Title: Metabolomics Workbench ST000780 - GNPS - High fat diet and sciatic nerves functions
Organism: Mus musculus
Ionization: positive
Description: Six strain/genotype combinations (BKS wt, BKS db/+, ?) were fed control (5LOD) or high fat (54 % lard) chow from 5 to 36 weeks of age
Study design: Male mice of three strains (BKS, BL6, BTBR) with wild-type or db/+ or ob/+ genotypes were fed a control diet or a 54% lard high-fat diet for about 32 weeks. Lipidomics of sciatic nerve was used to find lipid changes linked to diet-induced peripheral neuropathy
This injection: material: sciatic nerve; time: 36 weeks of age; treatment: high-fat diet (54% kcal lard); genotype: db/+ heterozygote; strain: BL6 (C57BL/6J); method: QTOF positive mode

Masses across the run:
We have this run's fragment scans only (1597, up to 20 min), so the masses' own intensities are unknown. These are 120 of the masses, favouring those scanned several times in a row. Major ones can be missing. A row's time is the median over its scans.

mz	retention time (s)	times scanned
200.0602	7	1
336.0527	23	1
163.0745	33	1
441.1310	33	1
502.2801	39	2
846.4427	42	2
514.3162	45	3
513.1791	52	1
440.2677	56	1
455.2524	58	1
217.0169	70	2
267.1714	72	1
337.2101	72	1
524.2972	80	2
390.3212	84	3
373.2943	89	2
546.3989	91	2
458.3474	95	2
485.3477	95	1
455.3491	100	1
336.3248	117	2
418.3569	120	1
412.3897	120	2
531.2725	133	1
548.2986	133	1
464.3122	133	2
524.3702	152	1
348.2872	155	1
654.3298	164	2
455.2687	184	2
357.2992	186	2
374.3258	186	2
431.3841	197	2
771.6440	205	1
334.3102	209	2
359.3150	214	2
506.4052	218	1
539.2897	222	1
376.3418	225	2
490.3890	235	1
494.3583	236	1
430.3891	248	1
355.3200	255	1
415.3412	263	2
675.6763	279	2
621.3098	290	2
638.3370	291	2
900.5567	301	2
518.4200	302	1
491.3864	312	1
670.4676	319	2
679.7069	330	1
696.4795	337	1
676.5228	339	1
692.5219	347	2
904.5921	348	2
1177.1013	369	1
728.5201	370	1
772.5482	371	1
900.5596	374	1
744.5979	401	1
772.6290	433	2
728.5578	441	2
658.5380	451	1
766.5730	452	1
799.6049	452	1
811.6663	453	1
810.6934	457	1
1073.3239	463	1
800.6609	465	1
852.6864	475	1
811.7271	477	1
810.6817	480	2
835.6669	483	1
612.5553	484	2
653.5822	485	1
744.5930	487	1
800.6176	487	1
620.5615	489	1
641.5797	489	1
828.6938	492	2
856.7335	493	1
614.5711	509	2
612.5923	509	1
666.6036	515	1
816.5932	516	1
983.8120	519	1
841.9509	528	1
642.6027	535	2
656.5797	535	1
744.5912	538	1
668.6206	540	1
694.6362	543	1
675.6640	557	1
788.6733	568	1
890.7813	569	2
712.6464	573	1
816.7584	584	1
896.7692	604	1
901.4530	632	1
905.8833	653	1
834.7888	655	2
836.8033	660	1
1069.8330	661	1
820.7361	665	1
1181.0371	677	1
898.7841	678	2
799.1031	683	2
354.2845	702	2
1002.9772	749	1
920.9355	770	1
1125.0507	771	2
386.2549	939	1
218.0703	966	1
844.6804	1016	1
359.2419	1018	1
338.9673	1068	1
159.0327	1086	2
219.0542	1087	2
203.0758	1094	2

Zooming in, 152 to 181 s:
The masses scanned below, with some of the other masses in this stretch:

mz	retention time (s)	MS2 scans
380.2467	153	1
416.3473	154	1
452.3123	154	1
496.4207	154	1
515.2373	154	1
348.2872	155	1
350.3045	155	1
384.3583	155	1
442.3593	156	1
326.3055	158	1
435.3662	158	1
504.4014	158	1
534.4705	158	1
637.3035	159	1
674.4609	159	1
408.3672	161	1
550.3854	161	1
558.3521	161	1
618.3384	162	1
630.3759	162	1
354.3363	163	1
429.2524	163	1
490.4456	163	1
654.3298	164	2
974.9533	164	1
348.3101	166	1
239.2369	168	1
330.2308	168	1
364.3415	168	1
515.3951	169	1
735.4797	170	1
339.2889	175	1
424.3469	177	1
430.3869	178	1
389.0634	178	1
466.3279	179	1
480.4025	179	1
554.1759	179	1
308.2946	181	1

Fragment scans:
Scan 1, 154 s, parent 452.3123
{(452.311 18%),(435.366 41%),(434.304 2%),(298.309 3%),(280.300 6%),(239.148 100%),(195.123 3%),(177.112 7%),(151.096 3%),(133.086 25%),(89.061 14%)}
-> Tentative composition C22H47NO6P+. A better scan would help confirm this.

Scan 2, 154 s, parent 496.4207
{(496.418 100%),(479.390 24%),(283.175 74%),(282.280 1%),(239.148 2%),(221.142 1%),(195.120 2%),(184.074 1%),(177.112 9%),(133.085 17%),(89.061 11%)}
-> C26H58NO7+; most likely C26H54O7 as [M+NH4]+. No structure assigned. (p = 0.99). Likely class: Organooxygen compounds.
Peak assignments:
  496.418 = C26H58NO7+ (precursor)
  283.175 = C12H27O7+

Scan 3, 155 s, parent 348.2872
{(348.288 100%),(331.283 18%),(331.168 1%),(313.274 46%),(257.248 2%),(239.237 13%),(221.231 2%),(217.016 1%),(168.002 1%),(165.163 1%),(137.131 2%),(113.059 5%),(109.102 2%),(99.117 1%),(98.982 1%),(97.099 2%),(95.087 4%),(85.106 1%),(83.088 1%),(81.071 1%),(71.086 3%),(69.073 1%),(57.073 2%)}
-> A weak lead: NAE 18:1, C20H39NO2, [M+Na]+. Another ion of the same compound would help confirm this. (p = 0.52).
Peak assignments:
  348.288 = C20H39NNaO2+ (precursor)
  257.248 = C16H33O2+ (loss of C4H6NNa)
  239.237 = C16H31O+
  113.059 = C6H9O2+
  109.102 = C8H13+
  71.086 = C5H11+

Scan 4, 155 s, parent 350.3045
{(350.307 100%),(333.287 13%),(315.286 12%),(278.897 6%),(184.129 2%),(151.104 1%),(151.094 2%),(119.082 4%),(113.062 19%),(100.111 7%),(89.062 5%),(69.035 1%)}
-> Tentative composition C22H40NO2+.

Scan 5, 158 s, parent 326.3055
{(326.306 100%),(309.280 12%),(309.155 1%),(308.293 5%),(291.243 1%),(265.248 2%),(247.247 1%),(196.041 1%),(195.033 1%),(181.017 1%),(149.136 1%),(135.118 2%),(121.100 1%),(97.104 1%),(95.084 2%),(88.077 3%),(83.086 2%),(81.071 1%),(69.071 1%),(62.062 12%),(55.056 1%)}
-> Appears at about the same time as scan 3, and the two masses fit one molecule, C20H39NO2, as [M+Na]+ there and [M+H]+ here. Fragments are those of a N-acylethanolamine. Mass fits NAE 18:1, C20H39NO2, as [M+H]+. The chain is known only by its carbons and double bonds.
Peak assignments:
  326.306 = C20H40NO2+ (precursor)
  309.280 = C20H37O2+ (loss of NH3)
  135.118 = C10H15+
  88.077 = C4H10NO+
  83.086 = C6H11+
  81.071 = C6H9+

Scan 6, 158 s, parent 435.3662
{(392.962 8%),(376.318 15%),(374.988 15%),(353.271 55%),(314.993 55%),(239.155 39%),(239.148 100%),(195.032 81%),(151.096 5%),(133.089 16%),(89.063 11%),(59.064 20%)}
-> Tentative composition C24H51O6+. A better scan would help confirm this.

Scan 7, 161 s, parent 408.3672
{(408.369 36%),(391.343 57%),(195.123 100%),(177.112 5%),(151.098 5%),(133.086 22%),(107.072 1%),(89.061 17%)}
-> [M+NH4]+ of C22H46O5; a weak lead is 2-[2-[2-(2-tetradecoxyethoxy)ethoxy]ethoxy]ethanol, CCCCCCCCCCCCCCOCCOCCOCCOCCO or something close to it. (p = 0.51). Likely class: Organooxygen compounds.
Peak assignments:
  408.369 = C22H50NO5+ (precursor)
  391.343 = C22H47O5+ (loss of NH3)
  195.123 = C8H19O5+
  151.098 = C6H15O4+

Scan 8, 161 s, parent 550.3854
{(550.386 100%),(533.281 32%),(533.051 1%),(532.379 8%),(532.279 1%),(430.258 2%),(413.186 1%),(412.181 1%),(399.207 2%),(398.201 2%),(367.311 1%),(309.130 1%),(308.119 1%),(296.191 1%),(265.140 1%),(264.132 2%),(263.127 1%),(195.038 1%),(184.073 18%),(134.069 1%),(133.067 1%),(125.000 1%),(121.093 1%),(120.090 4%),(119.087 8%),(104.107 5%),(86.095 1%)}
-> Fragments are those of a lysophosphatidylcholine. Mass fits LPC 20:1, C28H56NO7P, as [M+H]+.
Peak assignments:
  550.386 = C28H57NO7P+ (precursor)
  532.379 = C28H55NO6P+ (loss of H2O)
  184.073 = C5H15NO4P+
  125.000 = C2H6O4P+
  119.087 = C9H11+
  104.107 = C5H14NO+

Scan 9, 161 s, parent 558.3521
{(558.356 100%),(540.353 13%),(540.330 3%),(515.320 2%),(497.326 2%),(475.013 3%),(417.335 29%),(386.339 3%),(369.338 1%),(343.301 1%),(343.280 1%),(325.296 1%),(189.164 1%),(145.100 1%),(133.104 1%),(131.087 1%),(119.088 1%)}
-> [M+H]+ of LPE 24:4, C29H52NO7P (rule-based lipid annotation).
Peak assignments:
  558.356 = C29H53NO7P+ (precursor)
  417.335 = C27H45O3+

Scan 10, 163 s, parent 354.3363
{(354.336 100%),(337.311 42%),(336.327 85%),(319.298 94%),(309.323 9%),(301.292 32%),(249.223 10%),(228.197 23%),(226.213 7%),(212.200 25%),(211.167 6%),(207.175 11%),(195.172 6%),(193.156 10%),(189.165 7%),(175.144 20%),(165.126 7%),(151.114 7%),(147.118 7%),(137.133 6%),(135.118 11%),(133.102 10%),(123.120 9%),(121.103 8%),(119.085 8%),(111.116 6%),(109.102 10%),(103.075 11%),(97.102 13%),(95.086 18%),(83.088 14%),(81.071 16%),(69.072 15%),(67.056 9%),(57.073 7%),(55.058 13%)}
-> Composition C22H44NO2+; not identified further. (p = 1.00).
Peak assignments:
  354.336 = C22H44NO2+ (precursor)
  337.311 = C22H41O2+ (loss of NH3)
  336.327 = C22H42NO+ (loss of H2O)
  319.298 = C22H39O+ (loss of H2O + NH3)
  228.197 = C13H26NO2+
  212.200 = C13H26NO+
  137.133 = C10H17+
  135.118 = C10H15+
  133.102 = C10H13+
  119.085 = C9H11+
  111.116 = C8H15+
  109.102 = C8H13+
  103.075 = C5H11O2+
  97.102 = C7H13+
  95.086 = C7H11+

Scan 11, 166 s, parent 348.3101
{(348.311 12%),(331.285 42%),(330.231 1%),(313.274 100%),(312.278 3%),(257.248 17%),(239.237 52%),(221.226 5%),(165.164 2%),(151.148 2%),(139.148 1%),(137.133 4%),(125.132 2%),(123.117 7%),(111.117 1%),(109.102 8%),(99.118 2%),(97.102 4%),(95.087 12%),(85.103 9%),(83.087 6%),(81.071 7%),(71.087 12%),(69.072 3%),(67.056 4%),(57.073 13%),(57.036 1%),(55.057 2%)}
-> Level 3: C19H38O4 | [M+NH4]+ | MG 16:0 or isomer. (monoacylglycerol).
Peak assignments:
  348.311 = C19H42NO4+ (precursor)
  331.285 = C19H39O4+ (loss of NH3)
  313.274 = C19H37O3+ (loss of H2O + NH3)
  257.248 = C16H33O2+ (loss of C3H9NO2)
  239.237 = C16H31O+
  221.226 = C16H29+
  165.164 = C12H21+
  137.133 = C10H17+
  123.117 = C9H15+
  109.102 = C8H13+
  97.102 = C7H13+
  95.087 = C7H11+

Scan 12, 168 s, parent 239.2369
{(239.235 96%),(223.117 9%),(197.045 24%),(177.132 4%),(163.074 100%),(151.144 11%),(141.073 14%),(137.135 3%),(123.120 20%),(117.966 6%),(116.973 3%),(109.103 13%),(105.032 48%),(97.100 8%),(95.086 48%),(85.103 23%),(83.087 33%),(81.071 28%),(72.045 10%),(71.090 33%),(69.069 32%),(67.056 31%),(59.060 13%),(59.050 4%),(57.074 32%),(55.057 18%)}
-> Low-mass fragments fit 95.086 C7H11+, 83.087 C6H11+, 81.071 C6H9+.

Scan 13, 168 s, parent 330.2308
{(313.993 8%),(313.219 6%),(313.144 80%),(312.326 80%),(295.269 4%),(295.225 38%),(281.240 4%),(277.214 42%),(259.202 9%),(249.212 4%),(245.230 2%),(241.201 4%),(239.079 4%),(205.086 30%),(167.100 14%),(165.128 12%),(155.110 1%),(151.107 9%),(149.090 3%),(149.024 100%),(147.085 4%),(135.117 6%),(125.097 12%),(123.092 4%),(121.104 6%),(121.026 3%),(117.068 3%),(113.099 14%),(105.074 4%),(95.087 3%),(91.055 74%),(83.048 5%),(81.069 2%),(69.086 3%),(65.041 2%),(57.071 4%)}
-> Low-mass fragments fit 165.128 C11H17O+, 135.117 C10H15+, 125.097 C8H13O+, 91.055 C7H7+. Often a marker: 91.055 (benzyl or tropylium); isomers are possible.

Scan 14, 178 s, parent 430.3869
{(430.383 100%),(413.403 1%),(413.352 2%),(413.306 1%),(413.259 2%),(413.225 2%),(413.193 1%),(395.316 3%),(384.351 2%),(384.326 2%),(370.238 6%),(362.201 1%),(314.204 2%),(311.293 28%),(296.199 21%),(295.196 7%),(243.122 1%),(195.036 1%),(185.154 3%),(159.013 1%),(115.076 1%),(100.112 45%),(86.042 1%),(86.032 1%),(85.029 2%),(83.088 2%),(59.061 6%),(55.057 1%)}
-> Low-mass fragments fit 100.112 C6H14N+, 85.029 C4H5O2+, 59.061 C2H7N2+.

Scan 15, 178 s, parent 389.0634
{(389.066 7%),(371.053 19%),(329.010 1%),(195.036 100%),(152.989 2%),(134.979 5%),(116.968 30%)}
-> Possibly a dimer of the ion at 195.036. Precursor loses H2O to 371.053.

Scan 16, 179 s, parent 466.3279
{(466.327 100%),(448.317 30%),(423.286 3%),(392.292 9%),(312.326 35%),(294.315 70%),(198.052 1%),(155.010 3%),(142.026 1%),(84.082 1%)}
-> Composition C23H49NO6P+; not identified further. (p = 1.00). Likely class: Glycerophospholipids.
Peak assignments:
  466.327 = C23H49NO6P+ (precursor)
  448.317 = C23H47NO5P+ (loss of H2O)
  423.286 = C21H44O6P+ (loss of C2H5N)
  392.292 = C20H43NO4P+ (loss of C3H6O2)
  312.326 = C20H42NO+
  294.315 = C20H40N+
  155.010 = C3H8O5P+

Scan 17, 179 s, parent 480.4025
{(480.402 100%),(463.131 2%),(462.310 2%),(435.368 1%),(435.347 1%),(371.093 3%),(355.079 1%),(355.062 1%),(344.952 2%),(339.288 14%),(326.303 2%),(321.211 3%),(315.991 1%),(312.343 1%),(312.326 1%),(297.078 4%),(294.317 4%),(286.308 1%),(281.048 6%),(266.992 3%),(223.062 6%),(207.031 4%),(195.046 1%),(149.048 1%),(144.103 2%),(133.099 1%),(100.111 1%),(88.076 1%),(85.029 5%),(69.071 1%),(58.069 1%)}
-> Low-mass fragments fit 144.103 C7H14NO2+, 88.076 C4H10NO+, 85.029 C4H5O2+.

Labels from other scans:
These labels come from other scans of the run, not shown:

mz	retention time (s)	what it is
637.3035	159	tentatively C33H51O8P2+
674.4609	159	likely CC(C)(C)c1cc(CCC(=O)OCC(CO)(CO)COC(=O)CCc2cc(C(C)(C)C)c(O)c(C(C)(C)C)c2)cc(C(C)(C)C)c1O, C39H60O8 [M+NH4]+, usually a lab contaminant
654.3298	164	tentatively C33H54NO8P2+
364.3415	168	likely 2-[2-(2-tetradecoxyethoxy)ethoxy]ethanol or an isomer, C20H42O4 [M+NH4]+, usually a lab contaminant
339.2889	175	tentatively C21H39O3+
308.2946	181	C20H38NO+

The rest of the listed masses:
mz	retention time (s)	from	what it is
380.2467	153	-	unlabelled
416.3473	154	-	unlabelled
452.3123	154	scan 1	tentatively C22H47NO6P+
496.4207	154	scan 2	probably C26H54O7 [M+NH4]+
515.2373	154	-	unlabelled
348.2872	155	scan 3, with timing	probably [M+Na]+ of the molecule that gives 326.3055 (NAE 18:1)
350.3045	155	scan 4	tentatively C22H40NO2+
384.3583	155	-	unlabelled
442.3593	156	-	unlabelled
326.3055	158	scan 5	NAE 18:1, C20H39NO2 [M+H]+
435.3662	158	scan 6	tentatively C24H51O6+
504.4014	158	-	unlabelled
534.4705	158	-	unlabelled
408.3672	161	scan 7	tentatively 2-[2-[2-(2-tetradecoxyethoxy)ethoxy]ethoxy]ethanol or an isomer, C22H46O5 [M+NH4]+, usually a lab contaminant
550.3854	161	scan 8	LPC 20:1, C28H56NO7P [M+H]+
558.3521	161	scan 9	LPE 24:4, C29H52NO7P [M+H]+
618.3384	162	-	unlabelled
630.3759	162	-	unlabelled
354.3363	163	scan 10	C22H44NO2+
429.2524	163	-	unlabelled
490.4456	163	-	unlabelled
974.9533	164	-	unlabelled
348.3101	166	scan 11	tentatively MG 16:0 or an isomer, C19H38O4 [M+NH4]+
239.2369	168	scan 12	unlabelled
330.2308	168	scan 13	unlabelled
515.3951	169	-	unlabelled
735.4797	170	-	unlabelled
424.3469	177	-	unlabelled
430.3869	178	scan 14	unlabelled
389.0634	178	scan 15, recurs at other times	unlabelled (perhaps background, or a peak's tail)
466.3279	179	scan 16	C23H49NO6P+
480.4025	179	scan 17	unlabelled
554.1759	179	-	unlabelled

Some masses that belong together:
- At 158 s, 2 masses probably come from one molecule, NAE 18:1 (C20H39NO2): 326.3055 [M+H]+ and 348.2872 [M+Na]+.